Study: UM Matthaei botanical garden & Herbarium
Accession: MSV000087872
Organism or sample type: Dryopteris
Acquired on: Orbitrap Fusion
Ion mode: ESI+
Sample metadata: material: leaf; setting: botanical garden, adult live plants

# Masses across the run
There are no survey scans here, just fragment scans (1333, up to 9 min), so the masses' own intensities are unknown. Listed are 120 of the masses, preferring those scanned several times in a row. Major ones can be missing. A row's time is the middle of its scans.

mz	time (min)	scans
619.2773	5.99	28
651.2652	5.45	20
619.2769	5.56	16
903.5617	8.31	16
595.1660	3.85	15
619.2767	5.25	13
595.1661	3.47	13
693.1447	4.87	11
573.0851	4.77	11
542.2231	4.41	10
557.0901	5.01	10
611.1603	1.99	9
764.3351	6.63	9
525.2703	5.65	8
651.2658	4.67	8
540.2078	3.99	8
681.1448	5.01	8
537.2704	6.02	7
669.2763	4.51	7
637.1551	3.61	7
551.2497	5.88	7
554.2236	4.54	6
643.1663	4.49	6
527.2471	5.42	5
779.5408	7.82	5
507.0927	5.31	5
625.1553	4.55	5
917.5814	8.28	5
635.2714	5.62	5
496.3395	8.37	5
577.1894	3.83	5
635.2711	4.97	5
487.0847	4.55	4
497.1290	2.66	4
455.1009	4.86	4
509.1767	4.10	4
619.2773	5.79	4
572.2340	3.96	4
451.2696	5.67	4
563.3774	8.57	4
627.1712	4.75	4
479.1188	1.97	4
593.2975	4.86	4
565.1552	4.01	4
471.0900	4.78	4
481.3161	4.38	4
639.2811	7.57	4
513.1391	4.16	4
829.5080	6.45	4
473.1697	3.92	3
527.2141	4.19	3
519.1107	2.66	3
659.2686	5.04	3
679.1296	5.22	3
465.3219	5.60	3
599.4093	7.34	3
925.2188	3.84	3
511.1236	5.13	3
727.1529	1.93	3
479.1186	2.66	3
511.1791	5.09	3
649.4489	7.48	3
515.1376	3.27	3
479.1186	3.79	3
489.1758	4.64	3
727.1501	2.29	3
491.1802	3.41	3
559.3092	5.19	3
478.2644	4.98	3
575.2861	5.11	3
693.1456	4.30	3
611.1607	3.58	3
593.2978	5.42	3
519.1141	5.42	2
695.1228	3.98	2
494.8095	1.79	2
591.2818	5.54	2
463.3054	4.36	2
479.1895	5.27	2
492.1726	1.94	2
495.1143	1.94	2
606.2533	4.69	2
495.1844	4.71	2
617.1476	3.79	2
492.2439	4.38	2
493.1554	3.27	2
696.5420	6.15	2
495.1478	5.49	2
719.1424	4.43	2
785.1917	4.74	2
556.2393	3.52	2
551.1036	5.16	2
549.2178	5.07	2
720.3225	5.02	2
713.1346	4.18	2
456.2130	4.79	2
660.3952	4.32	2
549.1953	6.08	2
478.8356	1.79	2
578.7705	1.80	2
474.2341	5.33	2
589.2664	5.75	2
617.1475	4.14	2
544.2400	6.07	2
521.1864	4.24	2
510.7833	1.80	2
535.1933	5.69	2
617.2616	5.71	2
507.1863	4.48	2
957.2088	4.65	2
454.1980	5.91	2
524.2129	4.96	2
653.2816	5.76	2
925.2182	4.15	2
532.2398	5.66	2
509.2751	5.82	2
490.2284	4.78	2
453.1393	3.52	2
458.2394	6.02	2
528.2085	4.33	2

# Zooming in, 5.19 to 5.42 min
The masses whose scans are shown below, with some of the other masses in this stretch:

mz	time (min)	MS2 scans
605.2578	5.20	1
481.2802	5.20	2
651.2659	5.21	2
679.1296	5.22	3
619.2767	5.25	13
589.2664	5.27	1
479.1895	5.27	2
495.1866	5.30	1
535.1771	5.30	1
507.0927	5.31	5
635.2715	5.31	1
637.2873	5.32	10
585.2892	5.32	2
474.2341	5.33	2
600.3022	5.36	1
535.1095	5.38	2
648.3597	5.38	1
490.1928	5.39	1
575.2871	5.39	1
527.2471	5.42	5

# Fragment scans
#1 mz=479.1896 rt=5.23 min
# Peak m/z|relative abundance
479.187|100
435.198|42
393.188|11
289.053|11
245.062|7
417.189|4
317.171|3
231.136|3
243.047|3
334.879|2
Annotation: C22H32NaO10+; most likely C22H32O10 as [M+Na]+. No structure assigned.
Peak formulas, by exact mass:
  m/z 231.136 C13H20NaO2+
  m/z 243.047 C8H12NaO7+
  m/z 245.062 C8H14NaO7+
  m/z 289.053 C9H14NaO9+
  m/z 317.171 C17H26NaO4+
  m/z 393.188 C19H30NaO7+ (loss of C3H2O3)
  m/z 417.189 C21H30NaO7+ (loss of CH2O3)
  m/z 435.198 C21H32NaO8+ (loss of CO2)
  m/z 479.187 C22H32NaO10+ precursor
Chance of each structure for C22H32O10 [M+Na]+:
  CC1=CC(=O)CC(C)(C)C1C=CC(C)OC1OC(COC(=O)CC(=O)O)C(O)C(O)C1O (in silico), p=0.16
  something else, p=0.84

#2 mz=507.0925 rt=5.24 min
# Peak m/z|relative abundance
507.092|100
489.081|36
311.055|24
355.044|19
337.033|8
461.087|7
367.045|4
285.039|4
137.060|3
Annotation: Ion formula C26H19O11+; adduct and structure open.
Peak formulas, by exact mass:
  m/z 137.060 C8H9O2+
  m/z 285.039 C15H9O6+
  m/z 311.055 C17H11O6+
  m/z 355.044 C18H11O8+
  m/z 367.045 C19H11O8+
  m/z 461.087 C25H17O9+ (loss of CH2O2)
  m/z 489.081 C26H17O10+ (loss of H2O)
  m/z 507.092 C26H19O11+ precursor

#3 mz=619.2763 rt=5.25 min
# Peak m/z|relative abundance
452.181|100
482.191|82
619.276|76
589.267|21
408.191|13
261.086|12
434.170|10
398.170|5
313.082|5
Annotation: C33H39N4O8+; most likely C33H38N4O8 as [M+H]+. No structure assigned.
Peak formulas, by exact mass:
  m/z 261.086 C13H13N2O4+
  m/z 313.082 C16H13N2O5+
  m/z 408.191 C23H26N3O4+
  m/z 434.170 C24H24N3O5+
  m/z 452.181 C24H26N3O6+
  m/z 482.191 C25H28N3O7+
  m/z 589.267 C32H37N4O7+ (loss of CH2O)
  m/z 619.276 C33H39N4O8+ precursor

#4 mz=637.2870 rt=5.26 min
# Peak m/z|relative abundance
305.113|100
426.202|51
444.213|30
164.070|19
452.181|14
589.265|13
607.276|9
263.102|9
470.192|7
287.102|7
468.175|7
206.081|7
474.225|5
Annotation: C33H41N4O9+; most likely C33H40N4O9 as [M+H]+. No structure assigned. Class: Tetrapyrroles and derivatives. This scan alone may not settle the call.
Peak formulas, by exact mass:
  m/z 164.070 C9H10NO2+
  m/z 206.081 C11H12NO3+
  m/z 263.102 C13H15N2O4+
  m/z 305.113 C15H17N2O5+
  m/z 426.202 C23H28N3O5+
  m/z 444.213 C23H30N3O6+
  m/z 452.181 C24H26N3O6+
  m/z 470.192 C24H28N3O7+
  m/z 589.265 C32H37N4O7+ (loss of CH4O2)
  m/z 607.276 C32H39N4O8+ (loss of CH2O)

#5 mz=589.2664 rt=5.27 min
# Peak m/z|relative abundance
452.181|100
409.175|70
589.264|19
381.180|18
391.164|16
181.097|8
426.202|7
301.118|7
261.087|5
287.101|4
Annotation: C32H37N4O7+; most likely C32H36N4O7 as [M+H]+. No structure assigned.
Peak formulas, by exact mass:
  m/z 181.097 C9H13N2O2+
  m/z 261.087 C13H13N2O4+
  m/z 301.118 C16H17N2O4+
  m/z 391.164 C23H23N2O4+
  m/z 409.175 C23H25N2O5+
  m/z 426.202 C23H28N3O5+
  m/z 452.181 C24H26N3O6+
  m/z 589.264 C32H37N4O7+ precursor

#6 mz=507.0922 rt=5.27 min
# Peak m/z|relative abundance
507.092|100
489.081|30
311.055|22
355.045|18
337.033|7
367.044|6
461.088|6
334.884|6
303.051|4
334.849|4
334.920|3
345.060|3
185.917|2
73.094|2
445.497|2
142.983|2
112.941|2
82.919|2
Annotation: C26H19O11+; most likely C26H18O11 as [M+H]+. No structure assigned.
Peak formulas, by exact mass:
  m/z 311.055 C17H11O6+
  m/z 345.060 C17H13O8+
  m/z 355.045 C18H11O8+
  m/z 461.088 C25H17O9+ (loss of CH2O2)
  m/z 489.081 C26H17O10+ (loss of H2O)
  m/z 507.092 C26H19O11+ precursor

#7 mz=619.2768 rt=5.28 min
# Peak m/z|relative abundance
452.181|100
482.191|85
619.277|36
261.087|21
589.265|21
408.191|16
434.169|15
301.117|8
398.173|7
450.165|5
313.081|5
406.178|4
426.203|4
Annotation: C33H39N4O8+; most likely C33H38N4O8 as [M+H]+. No structure assigned.
Peak formulas, by exact mass:
  m/z 261.087 C13H13N2O4+
  m/z 408.191 C23H26N3O4+
  m/z 426.203 C23H28N3O5+
  m/z 434.169 C21H26N2O8+•
  m/z 450.165 C24H24N3O6+
  m/z 452.181 C24H26N3O6+
  m/z 482.191 C25H28N3O7+
  m/z 589.265 C32H37N4O7+ (loss of CH2O)
  m/z 619.277 C33H39N4O8+ precursor

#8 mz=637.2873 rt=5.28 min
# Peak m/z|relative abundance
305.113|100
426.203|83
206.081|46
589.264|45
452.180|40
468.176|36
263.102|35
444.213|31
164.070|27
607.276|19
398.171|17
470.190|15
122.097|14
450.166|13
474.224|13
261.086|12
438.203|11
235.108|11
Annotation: C33H41N4O9+; most likely C33H40N4O9 as [M+H]+. No structure assigned. Class: Tetrapyrroles and derivatives. This scan alone may not settle the call.
Peak formulas, by exact mass:
  m/z 122.097 C8H12N+
  m/z 164.070 C9H10NO2+
  m/z 206.081 C11H12NO3+
  m/z 235.108 C12H15N2O3+
  m/z 263.102 C13H15N2O4+
  m/z 305.113 C15H17N2O5+
  m/z 398.171 C21H24N3O5+
  m/z 426.203 C23H28N3O5+
  m/z 438.203 C24H28N3O5+
  m/z 444.213 C23H30N3O6+
  m/z 450.166 C24H24N3O6+
  m/z 452.180 C21H28N2O9+•
  m/z 468.176 C24H26N3O7+
  m/z 474.224 C24H32N3O7+
  m/z 589.264 C32H37N4O7+ (loss of CH4O2)
  m/z 607.276 C32H39N4O8+ (loss of CH2O)

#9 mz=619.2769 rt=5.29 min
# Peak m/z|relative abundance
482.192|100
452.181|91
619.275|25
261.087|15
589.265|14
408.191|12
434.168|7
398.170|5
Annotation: C33H39N4O8+; most likely C33H38N4O8 as [M+H]+. No structure assigned.
Peak formulas, by exact mass:
  m/z 261.087 C13H13N2O4+
  m/z 408.191 C23H26N3O4+
  m/z 452.181 C24H26N3O6+
  m/z 482.192 C25H28N3O7+
  m/z 589.265 C32H37N4O7+ (loss of CH2O)
  m/z 619.275 C33H39N4O8+ precursor

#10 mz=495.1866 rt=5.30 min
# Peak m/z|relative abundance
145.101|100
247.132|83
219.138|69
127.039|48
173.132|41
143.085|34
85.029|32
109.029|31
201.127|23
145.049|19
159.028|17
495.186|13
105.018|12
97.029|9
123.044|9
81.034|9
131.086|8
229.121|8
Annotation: Best ion formula, uncertain: C24H31O11+.
Peak formulas, by exact mass:
  m/z 81.034 C5H5O+
  m/z 85.029 C4H5O2+
  m/z 97.029 C5H5O2+
  m/z 105.018 C3H5O4+
  m/z 109.029 C6H5O2+
  m/z 123.044 C7H7O2+
  m/z 127.039 C6H7O3+
  m/z 131.086 C10H11+
  m/z 143.085 C11H11+
  m/z 145.049 C6H9O4+
  m/z 145.101 C11H13+
  m/z 159.028 C6H7O5+
  m/z 173.132 C13H17+
  m/z 201.127 C14H17O+
  m/z 219.138 C14H19O2+
  m/z 229.121 C15H17O2+
  m/z 247.132 C15H19O3+
  m/z 495.186 C24H31O11+ precursor

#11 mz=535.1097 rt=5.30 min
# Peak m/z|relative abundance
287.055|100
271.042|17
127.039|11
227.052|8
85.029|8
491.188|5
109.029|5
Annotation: Likely UNII-Y21Y84KXUM, O=C(O)CC(=O)OCC1OC(Oc2c(-c3ccc(O)cc3)oc3cc(O)cc(O)c3c2=O)C(O)C(O)C1O or a close isomer (C24H22O14, [M+H]+). Class: Flavonoids.
Peak formulas, by exact mass:
  m/z 85.029 C4H5O2+
  m/z 109.029 C6H5O2+
  m/z 127.039 C6H7O3+
  m/z 287.055 C15H11O6+

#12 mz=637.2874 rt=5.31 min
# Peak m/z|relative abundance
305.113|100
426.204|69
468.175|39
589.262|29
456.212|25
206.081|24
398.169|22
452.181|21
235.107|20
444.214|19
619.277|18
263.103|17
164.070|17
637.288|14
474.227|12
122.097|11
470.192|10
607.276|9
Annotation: C33H41N4O9+; most likely C33H40N4O9 as [M+H]+. No structure assigned. This scan alone may not settle the call.
Peak formulas, by exact mass:
  m/z 122.097 C8H12N+
  m/z 164.070 C9H10NO2+
  m/z 206.081 C11H12NO3+
  m/z 235.107 C12H15N2O3+
  m/z 263.103 C13H15N2O4+
  m/z 305.113 C15H17N2O5+
  m/z 398.169 C18H26N2O8+•
  m/z 426.204 C25H30O6+•
  m/z 444.214 C23H30N3O6+
  m/z 452.181 C24H26N3O6+
  m/z 456.212 C24H30N3O6+
  m/z 470.192 C24H28N3O7+
  m/z 474.227 C29H32NO5+
  m/z 607.276 C32H39N4O8+ (loss of CH2O)
  m/z 619.277 C33H39N4O8+ (loss of H2O)
  m/z 637.288 C33H41N4O9+ precursor

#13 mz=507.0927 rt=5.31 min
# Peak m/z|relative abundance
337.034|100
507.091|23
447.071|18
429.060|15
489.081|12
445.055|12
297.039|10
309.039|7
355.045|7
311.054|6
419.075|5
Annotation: C26H19O11+; most likely C26H18O11 as [M+H]+. No structure assigned.
Peak formulas, by exact mass:
  m/z 297.039 C16H9O6+
  m/z 309.039 C17H9O6+
  m/z 355.045 C18H11O8+
  m/z 419.075 C23H15O8+ (loss of C3H4O3)
  m/z 429.060 C24H13O8+ (loss of C2H6O3)
  m/z 445.055 C24H13O9+ (loss of C2H6O2)
  m/z 447.071 C24H15O9+ (loss of C2H4O2)
  m/z 489.081 C26H17O10+ (loss of H2O)
  m/z 507.091 C26H19O11+ precursor

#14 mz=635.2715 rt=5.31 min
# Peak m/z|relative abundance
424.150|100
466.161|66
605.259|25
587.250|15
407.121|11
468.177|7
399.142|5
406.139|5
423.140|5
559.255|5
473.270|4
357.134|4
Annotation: Best ion formula, uncertain: C33H39N4O9+. This scan alone may not settle the call.
Peak formulas, by exact mass:
  m/z 406.139 C22H20N3O5+
  m/z 407.121 C19H21NO9+•
  m/z 423.140 C19H23N2O9+
  m/z 424.150 C22H22N3O6+
  m/z 466.161 C24H24N3O7+
  m/z 468.177 C24H26N3O7+
  m/z 559.255 C31H35N4O6+ (loss of C2H4O3)
  m/z 587.250 C32H35N4O7+ (loss of CH4O2)
  m/z 605.259 C32H37N4O8+ (loss of CH2O)

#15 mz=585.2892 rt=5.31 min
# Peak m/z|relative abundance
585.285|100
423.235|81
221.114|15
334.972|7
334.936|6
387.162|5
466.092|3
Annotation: C27H46NaO12+; most likely C27H46O12 as [M+Na]+. No structure assigned. This scan alone may not settle the call.
Peak formulas, by exact mass:
  m/z 221.114 C11H18NaO3+
  m/z 387.162 C16H28NaO9+
  m/z 423.235 C21H36NaO7+
  m/z 585.285 C27H46NaO12+ precursor

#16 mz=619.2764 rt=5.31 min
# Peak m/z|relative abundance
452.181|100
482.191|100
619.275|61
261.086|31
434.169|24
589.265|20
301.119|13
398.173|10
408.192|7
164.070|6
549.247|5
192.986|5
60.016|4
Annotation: C33H39N4O8+; most likely C33H38N4O8 as [M+H]+. No structure assigned.
Peak formulas, by exact mass:
  m/z 164.070 C9H10NO2+
  m/z 261.086 C13H13N2O4+
  m/z 301.119 C16H17N2O4+
  m/z 408.192 C23H26N3O4+
  m/z 434.169 C21H26N2O8+•
  m/z 452.181 C24H26N3O6+
  m/z 482.191 C25H28N3O7+
  m/z 589.265 C32H37N4O7+ (loss of CH2O)
  m/z 619.275 C33H39N4O8+ precursor

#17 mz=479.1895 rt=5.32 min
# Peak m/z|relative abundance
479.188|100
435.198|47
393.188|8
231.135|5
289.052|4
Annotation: C22H32NaO10+; most likely C22H32O10 as [M+Na]+. No structure assigned.
Peak formulas, by exact mass:
  m/z 231.135 C13H20NaO2+
  m/z 289.052 C9H14NaO9+
  m/z 393.188 C19H30NaO7+ (loss of C3H2O3)
  m/z 435.198 C21H32NaO8+ (loss of CO2)
  m/z 479.188 C22H32NaO10+ precursor
Chance of each structure for C22H32O10 [M+Na]+:
  CC1=CC(=O)CC(C)(C)C1C=CC(C)OC1OC(COC(=O)CC(=O)O)C(O)C(O)C1O (in silico), p=0.16
  something else, p=0.84

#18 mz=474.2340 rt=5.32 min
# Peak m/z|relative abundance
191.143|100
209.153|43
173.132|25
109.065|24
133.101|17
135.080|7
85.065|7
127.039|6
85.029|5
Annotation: Comes out with scan 1, and together they fit one molecule, C22H32O10, as [M+Na]+ there and [M+NH4]+ here. That would make the ion C22H36NO10+.
Peak formulas, by exact mass:
  m/z 85.029 C4H5O2+
  m/z 85.065 C5H9O+
  m/z 109.065 C7H9O+
  m/z 127.039 C6H7O3+
  m/z 133.101 C10H13+
  m/z 135.080 C9H11O+
  m/z 173.132 C13H17+
  m/z 191.143 C13H19O+
  m/z 209.153 C13H21O2+

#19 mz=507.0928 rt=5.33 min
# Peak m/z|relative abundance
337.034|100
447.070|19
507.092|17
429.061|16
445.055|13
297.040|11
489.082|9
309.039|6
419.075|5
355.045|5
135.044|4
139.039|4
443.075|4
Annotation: Best ion formula, uncertain: C26H19O11+.
Peak formulas, by exact mass:
  m/z 135.044 C8H7O2+
  m/z 139.039 C7H7O3+
  m/z 297.040 C16H9O6+
  m/z 309.039 C17H9O6+
  m/z 355.045 C18H11O8+
  m/z 419.075 C23H15O8+ (loss of C3H4O3)
  m/z 429.061 C24H13O8+ (loss of C2H6O3)
  m/z 443.075 C25H15O8+ (loss of CH2O2 + H2O)
  m/z 445.055 C24H13O9+ (loss of C2H6O2)
  m/z 447.070 C24H15O9+ (loss of C2H4O2)
  m/z 489.082 C26H17O10+ (loss of H2O)
  m/z 507.092 C26H19O11+ precursor

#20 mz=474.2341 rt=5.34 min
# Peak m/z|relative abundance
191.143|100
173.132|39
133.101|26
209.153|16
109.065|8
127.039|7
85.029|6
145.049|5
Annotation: Appears at about the same time as scan 1, and together they fit one molecule, C22H32O10, as [M+Na]+ there and [M+NH4]+ here. That would make the ion C22H36NO10+.
Peak formulas, by exact mass:
  m/z 85.029 C4H5O2+
  m/z 109.065 C7H9O+
  m/z 127.039 C6H7O3+
  m/z 133.101 C10H13+
  m/z 145.049 C6H9O4+
  m/z 173.132 C13H17+
  m/z 191.143 C13H19O+
  m/z 209.153 C13H21O2+

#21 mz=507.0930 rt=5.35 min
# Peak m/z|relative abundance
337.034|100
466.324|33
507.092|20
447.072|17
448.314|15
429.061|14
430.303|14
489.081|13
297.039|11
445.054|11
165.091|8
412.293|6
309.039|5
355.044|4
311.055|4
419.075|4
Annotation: C26H19O11+; most likely C26H18O11 as [M+H]+. No structure assigned.
Peak formulas, by exact mass:
  m/z 297.039 C16H9O6+
  m/z 309.039 C17H9O6+
  m/z 311.055 C17H11O6+
  m/z 355.044 C18H11O8+
  m/z 419.075 C23H15O8+ (loss of C3H4O3)
  m/z 429.061 C24H13O8+ (loss of C2H6O3)
  m/z 447.072 C24H15O9+ (loss of C2H4O2)
  m/z 489.081 C26H17O10+ (loss of H2O)
  m/z 507.092 C26H19O11+ precursor

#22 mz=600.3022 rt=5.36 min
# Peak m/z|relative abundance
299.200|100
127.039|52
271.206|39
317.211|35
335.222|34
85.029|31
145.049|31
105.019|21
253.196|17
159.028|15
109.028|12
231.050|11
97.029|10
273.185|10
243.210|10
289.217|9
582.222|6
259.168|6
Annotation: C29H46NO12+; most likely C29H42O12 as [M+NH4]+. No structure assigned.
Peak formulas, by exact mass:
  m/z 85.029 C4H5O2+
  m/z 97.029 C5H5O2+
  m/z 105.019 C3H5O4+
  m/z 109.028 C6H5O2+
  m/z 127.039 C6H7O3+
  m/z 145.049 C6H9O4+
  m/z 159.028 C6H7O5+
  m/z 231.050 C9H11O7+
  m/z 243.210 C18H27+
  m/z 253.196 C19H25+
  m/z 259.168 C17H23O2+
  m/z 271.206 C19H27O+
  m/z 273.185 C18H25O2+
  m/z 289.217 C19H29O2+
  m/z 299.200 C20H27O2+
  m/z 317.211 C20H29O3+
  m/z 335.222 C20H31O4+

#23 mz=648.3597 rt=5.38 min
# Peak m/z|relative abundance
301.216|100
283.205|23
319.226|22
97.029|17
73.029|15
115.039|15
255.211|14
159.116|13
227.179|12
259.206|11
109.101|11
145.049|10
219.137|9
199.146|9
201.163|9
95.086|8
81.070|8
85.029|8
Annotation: Best ion formula, uncertain: C31H54NO13+.
Peak formulas, by exact mass:
  m/z 73.029 C3H5O2+
  m/z 81.070 C6H9+
  m/z 85.029 C4H5O2+
  m/z 95.086 C7H11+
  m/z 97.029 C5H5O2+
  m/z 109.101 C8H13+
  m/z 115.039 C5H7O3+
  m/z 145.049 C6H9O4+
  m/z 159.116 C12H15+
  m/z 201.163 C15H21+
  m/z 219.137 C14H19O2+
  m/z 227.179 C17H23+
  m/z 255.211 C19H27+
  m/z 259.206 C18H27O+
  m/z 283.205 C20H27O+
  m/z 301.216 C20H29O2+
  m/z 319.226 C20H31O3+

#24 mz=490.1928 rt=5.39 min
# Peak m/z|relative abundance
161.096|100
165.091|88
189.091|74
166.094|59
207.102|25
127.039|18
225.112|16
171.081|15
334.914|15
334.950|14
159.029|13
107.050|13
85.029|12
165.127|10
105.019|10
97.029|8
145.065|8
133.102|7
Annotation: C21H32NO12+; most likely C21H28O12 as [M+NH4]+. No structure assigned.
Peak formulas, by exact mass:
  m/z 85.029 C4H5O2+
  m/z 97.029 C5H5O2+
  m/z 105.019 C3H5O4+
  m/z 107.050 C7H7O+
  m/z 127.039 C6H7O3+
  m/z 133.102 C10H13+
  m/z 145.065 C10H9O+
  m/z 159.029 C6H7O5+
  m/z 161.096 C11H13O+
  m/z 165.091 C10H13O2+
  m/z 165.127 C11H17O+
  m/z 171.081 C12H11O+
  m/z 189.091 C12H13O2+
  m/z 207.102 C12H15O3+
  m/z 225.112 C12H17O4+

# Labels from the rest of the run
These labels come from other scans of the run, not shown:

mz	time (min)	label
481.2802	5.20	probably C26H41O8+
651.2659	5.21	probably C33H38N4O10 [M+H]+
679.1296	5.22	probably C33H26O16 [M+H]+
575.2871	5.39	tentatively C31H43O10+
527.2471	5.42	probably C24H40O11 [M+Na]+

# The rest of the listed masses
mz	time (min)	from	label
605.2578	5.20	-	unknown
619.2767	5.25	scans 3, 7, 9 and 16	probably C33H38N4O8 [M+H]+
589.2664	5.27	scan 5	probably C32H36N4O7 [M+H]+
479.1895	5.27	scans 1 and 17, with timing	probably [M+Na]+ of the molecule that gives 474.2341 (C22H32O10)
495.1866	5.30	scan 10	tentatively C24H31O11+
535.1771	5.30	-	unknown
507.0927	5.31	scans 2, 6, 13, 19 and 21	probably C26H18O11 [M+H]+
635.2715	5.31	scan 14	tentatively C33H39N4O9+
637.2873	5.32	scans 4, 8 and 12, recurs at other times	probably C33H40N4O9 [M+H]+ (perhaps background, or a peak's tail)
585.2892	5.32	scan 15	probably C27H46O12 [M+Na]+
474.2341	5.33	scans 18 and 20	probably C22H32O10 [M+NH4]+
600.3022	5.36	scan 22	probably C29H42O12 [M+NH4]+
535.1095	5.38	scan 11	likely UNII-Y21Y84KXUM or an isomer, C24H22O14 [M+H]+
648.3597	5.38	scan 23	tentatively C31H54NO13+
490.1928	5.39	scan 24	probably C21H28O12 [M+NH4]+

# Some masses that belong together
- At 5.33 min, 2 masses probably come from one molecule, C22H32O10: 474.2341 [M+NH4]+ and 479.1895 [M+Na]+.